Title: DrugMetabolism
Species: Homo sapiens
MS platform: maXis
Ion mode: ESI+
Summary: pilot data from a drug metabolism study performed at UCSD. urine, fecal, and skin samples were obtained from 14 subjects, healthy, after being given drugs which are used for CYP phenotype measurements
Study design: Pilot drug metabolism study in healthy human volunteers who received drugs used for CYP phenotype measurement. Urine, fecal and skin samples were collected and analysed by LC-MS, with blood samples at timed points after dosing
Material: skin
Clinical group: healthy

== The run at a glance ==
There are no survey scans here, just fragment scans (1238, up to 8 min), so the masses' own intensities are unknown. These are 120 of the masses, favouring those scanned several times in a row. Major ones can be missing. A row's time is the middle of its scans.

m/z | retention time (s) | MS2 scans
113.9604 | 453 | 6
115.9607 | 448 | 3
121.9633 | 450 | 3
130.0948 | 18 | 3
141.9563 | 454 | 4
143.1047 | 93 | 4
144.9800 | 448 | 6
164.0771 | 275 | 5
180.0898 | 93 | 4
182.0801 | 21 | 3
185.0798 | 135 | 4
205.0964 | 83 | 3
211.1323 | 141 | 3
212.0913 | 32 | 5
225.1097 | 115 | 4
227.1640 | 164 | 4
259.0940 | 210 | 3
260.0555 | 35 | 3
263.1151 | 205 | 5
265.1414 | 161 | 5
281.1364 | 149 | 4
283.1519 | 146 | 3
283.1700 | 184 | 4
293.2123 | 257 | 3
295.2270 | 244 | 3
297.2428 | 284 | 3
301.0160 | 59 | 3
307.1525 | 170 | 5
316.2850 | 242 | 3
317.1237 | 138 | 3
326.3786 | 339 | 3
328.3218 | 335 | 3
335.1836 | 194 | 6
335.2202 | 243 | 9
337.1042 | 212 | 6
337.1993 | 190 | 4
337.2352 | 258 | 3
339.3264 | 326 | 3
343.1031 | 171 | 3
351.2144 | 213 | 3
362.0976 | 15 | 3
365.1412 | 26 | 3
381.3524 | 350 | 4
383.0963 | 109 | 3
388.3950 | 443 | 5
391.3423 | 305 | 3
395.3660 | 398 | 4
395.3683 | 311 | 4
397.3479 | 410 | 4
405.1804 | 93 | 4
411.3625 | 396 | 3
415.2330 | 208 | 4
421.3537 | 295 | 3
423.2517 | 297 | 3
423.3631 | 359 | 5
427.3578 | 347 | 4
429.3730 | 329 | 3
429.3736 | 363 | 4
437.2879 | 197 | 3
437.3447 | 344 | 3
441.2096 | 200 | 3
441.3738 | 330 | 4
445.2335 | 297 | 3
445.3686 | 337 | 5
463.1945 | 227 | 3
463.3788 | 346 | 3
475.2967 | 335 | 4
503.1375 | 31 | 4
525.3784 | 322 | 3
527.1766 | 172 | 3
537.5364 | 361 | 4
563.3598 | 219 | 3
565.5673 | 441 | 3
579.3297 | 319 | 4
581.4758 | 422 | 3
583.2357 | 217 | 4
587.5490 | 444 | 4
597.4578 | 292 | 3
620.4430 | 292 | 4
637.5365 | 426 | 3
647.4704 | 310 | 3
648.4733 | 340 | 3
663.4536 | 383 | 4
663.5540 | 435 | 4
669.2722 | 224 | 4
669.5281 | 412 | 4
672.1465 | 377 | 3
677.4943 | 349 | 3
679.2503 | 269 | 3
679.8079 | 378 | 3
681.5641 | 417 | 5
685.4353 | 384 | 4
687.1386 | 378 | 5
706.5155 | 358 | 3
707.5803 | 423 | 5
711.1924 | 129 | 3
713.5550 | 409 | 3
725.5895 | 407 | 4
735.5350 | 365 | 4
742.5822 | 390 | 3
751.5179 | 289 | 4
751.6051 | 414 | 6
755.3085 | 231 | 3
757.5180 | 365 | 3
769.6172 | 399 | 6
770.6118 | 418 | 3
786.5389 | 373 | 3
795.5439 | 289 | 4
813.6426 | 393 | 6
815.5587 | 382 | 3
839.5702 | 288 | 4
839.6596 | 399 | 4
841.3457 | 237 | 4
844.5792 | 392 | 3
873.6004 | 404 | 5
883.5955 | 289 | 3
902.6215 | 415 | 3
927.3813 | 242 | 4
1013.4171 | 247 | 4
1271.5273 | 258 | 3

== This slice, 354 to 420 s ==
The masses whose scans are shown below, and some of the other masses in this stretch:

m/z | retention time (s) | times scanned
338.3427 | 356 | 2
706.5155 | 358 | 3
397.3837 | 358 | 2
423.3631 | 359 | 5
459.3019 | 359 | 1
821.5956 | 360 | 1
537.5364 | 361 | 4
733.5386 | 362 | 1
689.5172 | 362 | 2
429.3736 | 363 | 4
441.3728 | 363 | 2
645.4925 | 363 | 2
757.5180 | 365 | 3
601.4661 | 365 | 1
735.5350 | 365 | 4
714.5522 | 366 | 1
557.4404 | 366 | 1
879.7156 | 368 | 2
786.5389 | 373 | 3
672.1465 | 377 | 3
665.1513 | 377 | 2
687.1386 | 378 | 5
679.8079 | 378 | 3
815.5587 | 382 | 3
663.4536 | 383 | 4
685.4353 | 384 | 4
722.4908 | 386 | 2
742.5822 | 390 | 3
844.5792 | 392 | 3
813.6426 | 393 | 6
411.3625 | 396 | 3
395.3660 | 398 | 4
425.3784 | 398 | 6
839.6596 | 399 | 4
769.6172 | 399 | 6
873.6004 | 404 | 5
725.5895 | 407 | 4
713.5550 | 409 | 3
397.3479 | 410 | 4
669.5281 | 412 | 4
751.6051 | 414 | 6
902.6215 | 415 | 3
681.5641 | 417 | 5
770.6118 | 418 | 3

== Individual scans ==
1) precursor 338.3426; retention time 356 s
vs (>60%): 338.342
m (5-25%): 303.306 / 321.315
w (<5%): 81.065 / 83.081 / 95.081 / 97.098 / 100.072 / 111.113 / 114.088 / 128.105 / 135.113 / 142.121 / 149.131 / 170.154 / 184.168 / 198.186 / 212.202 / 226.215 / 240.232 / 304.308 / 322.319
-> Probably FA 22:1 amide, C22H43NO, as [M+H]+. Estimated probability 0.77.
Assigned peaks: 128.105 = C7H14NO+; 142.121 = C8H16NO+; 149.131 = C11H17+; 170.154 = C10H20NO+; 184.168 = C11H22NO+; 198.186 = C12H24NO+; 226.215 = C14H28NO+; 240.232 = C15H30NO+ (loss of C7H14); 303.306 = C22H39+ (loss of H2O + NH3); 321.315 = C22H41O+ (loss of NH3); 338.342 = precursor

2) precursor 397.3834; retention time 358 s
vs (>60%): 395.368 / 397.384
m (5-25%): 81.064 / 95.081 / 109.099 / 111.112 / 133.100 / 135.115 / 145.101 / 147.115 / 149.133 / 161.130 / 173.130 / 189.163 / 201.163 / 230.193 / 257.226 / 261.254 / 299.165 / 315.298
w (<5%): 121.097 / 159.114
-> Best ion formula, uncertain: C29H49+. A better scan would help confirm this.

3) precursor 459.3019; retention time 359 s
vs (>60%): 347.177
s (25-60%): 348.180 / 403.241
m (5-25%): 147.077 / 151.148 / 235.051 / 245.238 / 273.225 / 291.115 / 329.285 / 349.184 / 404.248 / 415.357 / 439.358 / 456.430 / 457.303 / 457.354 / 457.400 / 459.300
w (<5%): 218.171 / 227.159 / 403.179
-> Best ion formula, uncertain: C30H39N2O2+. A better scan would help confirm this. Estimated probability 0.83.
Assigned peaks: 151.148 = C11H19+; 291.115 = C18H15N2O2+; 347.177 = C22H23N2O2+; 459.300 = precursor

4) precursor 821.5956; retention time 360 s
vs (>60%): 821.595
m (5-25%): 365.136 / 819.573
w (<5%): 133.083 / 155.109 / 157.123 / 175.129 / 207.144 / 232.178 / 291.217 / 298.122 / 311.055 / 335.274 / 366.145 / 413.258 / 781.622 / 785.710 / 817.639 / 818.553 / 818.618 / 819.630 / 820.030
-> Composition C42H86NaO13+; not identified further. Another ion of the same compound would help confirm this.

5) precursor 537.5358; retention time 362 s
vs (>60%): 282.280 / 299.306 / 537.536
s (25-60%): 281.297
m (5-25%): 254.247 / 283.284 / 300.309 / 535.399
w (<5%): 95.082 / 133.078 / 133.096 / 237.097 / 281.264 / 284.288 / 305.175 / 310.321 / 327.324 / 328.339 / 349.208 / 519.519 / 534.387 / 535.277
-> [M+H]+ of C34H68N2O2; a weak lead is N-[2-(hexadecanoylamino)ethyl]hexadecanamide, CCCCCCCCCCCCCCCC(=O)NCCNC(=O)CCCCCCCCCCCCCCC or something close to it. Estimated probability 0.65. Class: Fatty Acyls.
Assigned peaks: 254.247 = C16H32NO+; 282.280 = C18H36NO+; 299.306 = C18H39N2O+; 519.519 = C34H67N2O+ (loss of H2O); 537.536 = precursor

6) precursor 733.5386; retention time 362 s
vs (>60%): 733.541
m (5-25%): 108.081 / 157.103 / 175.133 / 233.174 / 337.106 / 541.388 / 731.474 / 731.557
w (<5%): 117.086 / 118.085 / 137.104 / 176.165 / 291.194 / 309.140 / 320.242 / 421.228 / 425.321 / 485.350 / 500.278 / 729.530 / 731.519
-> Best ion formula, uncertain: C38H78NaO11+. Another ion of the same compound would help confirm this.

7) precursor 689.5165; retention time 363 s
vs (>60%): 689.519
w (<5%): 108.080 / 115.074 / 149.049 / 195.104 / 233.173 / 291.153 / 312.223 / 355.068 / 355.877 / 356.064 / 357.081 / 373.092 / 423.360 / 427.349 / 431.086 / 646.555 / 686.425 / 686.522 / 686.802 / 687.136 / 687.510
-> Best ion formula, uncertain: C36H74NaO10+. Another ion of the same compound would help confirm this.

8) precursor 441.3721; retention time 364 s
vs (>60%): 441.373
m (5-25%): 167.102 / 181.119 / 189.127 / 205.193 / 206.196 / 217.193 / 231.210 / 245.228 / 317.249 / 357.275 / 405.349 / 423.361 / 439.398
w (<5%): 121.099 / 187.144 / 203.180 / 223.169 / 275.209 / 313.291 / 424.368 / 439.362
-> Composition C30H49O2+; not identified further. Estimated probability 0.93.
Assigned peaks: 121.099 = C9H13+; 189.127 = C13H17O+; 203.180 = C15H23+; 205.193 = C15H25+; 217.193 = C16H25+; 223.169 = C14H23O2+; 231.210 = C17H27+; 313.291 = C23H37+; 317.249 = C21H33O2+; 357.275 = C24H37O2+ (loss of C6H12); 405.349 = C30H45+ (loss of 2 H2O); 423.361 = C30H47O+ (loss of H2O); 441.373 = precursor

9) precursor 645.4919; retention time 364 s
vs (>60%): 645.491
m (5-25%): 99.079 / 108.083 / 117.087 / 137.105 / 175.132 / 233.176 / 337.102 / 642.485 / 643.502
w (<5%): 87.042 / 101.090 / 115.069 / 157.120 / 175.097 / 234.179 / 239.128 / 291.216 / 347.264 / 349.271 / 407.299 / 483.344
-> Composition C34H70NaO9+; not identified further. Another ion of the same compound would help confirm this.

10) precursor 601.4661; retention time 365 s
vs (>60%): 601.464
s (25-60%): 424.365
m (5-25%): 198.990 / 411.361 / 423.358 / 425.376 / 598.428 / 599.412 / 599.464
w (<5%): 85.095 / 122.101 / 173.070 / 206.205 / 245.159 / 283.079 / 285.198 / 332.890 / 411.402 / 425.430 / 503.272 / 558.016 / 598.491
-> Best ion formula, uncertain: C32H66NaO8+. Another ion of the same compound would help confirm this.

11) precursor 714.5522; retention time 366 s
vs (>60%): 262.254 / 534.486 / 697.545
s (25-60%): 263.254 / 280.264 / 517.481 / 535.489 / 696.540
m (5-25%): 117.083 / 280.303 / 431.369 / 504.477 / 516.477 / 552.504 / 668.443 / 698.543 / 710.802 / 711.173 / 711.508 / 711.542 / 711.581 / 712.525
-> Tentatively the lipid HexCer 34:2;O3 (C40H75NO9, [M+H]+). Estimated probability 0.57.
Assigned peaks: 262.254 = C18H32N+; 280.264 = C18H34NO+; 431.369 = C25H51O5+; 504.477 = C33H62NO2+; 516.477 = C34H62NO2+; 517.481 = C31H65O5+; 534.486 = C34H64NO3+; 696.540 = C40H74NO8+ (loss of H2O)

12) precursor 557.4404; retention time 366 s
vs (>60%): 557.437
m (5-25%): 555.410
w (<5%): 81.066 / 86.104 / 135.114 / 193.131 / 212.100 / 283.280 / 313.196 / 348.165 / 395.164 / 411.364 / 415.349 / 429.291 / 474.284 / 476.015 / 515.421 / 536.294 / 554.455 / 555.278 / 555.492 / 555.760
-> Best ion formula, uncertain: C30H62NaO7+. Another ion of the same compound would help confirm this.

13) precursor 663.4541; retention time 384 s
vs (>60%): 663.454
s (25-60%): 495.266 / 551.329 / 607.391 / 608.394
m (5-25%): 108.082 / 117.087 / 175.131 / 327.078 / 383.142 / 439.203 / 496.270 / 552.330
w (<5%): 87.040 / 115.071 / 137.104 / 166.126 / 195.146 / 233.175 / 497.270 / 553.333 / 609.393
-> Level 3: C42H63O4P | [M+H]+ | Tris(2,4-di-tert-butylphenyl)phosphate or isomer | CC(C)(C)c1ccc(OP(=O)(Oc2ccc(C(C)(C)C)cc2C(C)(C)C)Oc2ccc(C(C)(C)C)cc2C(C)(C)C)c(C(C)(C)C)c1.
Assigned peaks: 383.142 = C22H24O4P+; 439.203 = C26H32O4P+; 495.266 = C30H40O4P+; 551.329 = C34H48O4P+; 607.391 = C38H56O4P+ (loss of C4H8); 663.454 = precursor

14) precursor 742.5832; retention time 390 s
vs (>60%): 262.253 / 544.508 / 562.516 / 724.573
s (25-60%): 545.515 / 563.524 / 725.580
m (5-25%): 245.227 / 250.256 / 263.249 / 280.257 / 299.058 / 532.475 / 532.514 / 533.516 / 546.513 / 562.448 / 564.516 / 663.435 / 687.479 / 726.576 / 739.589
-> C42H80NO9+; most likely C42H79NO9 as [M+H]+. No structure assigned. Estimated probability 0.96.
Assigned peaks: 245.227 = C18H29+; 262.253 = C18H32N+; 532.475 = C34H62NO3+; 544.508 = C36H66NO2+; 545.515 = C33H69O5+; 562.516 = C36H68NO3+; 564.516 = C39H66NO+; 724.573 = C42H78NO8+ (loss of H2O)

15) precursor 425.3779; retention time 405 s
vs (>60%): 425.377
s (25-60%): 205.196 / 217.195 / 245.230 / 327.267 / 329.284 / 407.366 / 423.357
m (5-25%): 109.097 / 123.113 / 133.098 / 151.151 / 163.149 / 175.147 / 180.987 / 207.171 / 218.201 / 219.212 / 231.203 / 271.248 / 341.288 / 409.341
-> Composition C30H49O+; not identified further. Estimated probability 0.99.
Assigned peaks: 163.149 = C12H19+; 175.147 = C13H19+; 205.196 = C15H25+; 207.171 = C14H23O+; 217.195 = C16H25+; 327.267 = C23H35O+ (loss of C7H14); 329.284 = C23H37O+ (loss of C7H12); 407.366 = C30H47+ (loss of H2O); 409.341 = C29H45O+ (loss of CH4); 425.377 = precursor

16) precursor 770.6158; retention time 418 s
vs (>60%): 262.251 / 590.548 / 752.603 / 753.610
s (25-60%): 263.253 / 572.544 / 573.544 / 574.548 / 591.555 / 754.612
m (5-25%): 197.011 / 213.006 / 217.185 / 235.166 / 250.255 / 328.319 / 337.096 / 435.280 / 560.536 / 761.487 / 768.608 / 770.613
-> C44H84NO9+; most likely C44H83NO9 as [M+H]+. No structure assigned. Estimated probability 0.95.
Assigned peaks: 262.251 = C18H32N+; 328.319 = C20H42NO2+; 560.536 = C37H70NO2+; 573.544 = C35H73O5+; 574.548 = C38H72NO2+; 590.548 = C38H72NO3+; 752.603 = C44H82NO8+ (loss of H2O); 770.613 = precursor

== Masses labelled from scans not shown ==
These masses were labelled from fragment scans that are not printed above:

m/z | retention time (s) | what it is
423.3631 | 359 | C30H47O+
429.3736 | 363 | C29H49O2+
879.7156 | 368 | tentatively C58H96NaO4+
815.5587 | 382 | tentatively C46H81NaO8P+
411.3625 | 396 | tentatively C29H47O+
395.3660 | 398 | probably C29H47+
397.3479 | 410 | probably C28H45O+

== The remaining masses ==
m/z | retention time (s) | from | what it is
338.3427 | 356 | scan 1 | likely FA 22:1 amide, C22H43NO [M+H]+, usually a lab contaminant
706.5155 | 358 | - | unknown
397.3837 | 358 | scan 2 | tentatively C29H49+
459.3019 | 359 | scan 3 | tentatively C30H39N2O2+
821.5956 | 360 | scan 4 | probably C42H86NaO13+
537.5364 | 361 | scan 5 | tentatively N-[2-(hexadecanoylamino)ethyl]hexadecanamide or an isomer, C34H68N2O2 [M+H]+, usually a lab contaminant
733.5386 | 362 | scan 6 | tentatively C38H78NaO11+, in a PEG-type series, so probably a contaminant
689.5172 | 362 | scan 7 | tentatively C36H74NaO10+, in a PEG-type series, so probably a contaminant
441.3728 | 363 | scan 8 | C30H49O2+
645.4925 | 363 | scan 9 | probably C34H70NaO9+, in a PEG-type series, so probably a contaminant
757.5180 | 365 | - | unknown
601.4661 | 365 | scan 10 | tentatively C32H66NaO8+, in a PEG-type series, so probably a contaminant
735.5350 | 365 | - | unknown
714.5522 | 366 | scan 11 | tentatively HexCer 34:2;O3, C40H75NO9 [M+H]+
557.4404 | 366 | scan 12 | tentatively C30H62NaO7+, in a PEG-type series, so probably a contaminant
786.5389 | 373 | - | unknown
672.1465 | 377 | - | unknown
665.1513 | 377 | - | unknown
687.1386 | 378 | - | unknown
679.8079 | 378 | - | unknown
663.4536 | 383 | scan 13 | tentatively Tris(2,4-di-tert-butylphenyl)phosphate or an isomer, C42H63O4P [M+H]+, usually a lab contaminant
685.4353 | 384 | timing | probably [M+Na]+ of the molecule that gives 663.4536 (tentatively Tris(2,4-di-tert-butylphenyl)phosphate or an isomer), usually a lab contaminant
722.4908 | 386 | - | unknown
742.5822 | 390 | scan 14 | probably C42H79NO9 [M+H]+
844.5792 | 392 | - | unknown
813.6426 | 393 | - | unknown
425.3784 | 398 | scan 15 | C30H49O+
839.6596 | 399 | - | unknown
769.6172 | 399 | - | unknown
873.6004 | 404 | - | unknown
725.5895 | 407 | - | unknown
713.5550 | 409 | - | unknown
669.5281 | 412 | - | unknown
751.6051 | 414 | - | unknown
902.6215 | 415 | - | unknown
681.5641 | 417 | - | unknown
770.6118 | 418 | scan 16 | probably C44H83NO9 [M+H]+

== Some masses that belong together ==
- At 383 s, 2 masses probably come from one molecule, tentatively Tris(2,4-di-tert-butylphenyl)phosphate or an isomer (C42H63O4P), usually a lab contaminant: 663.4536 [M+H]+ and 685.4353 [M+Na]+.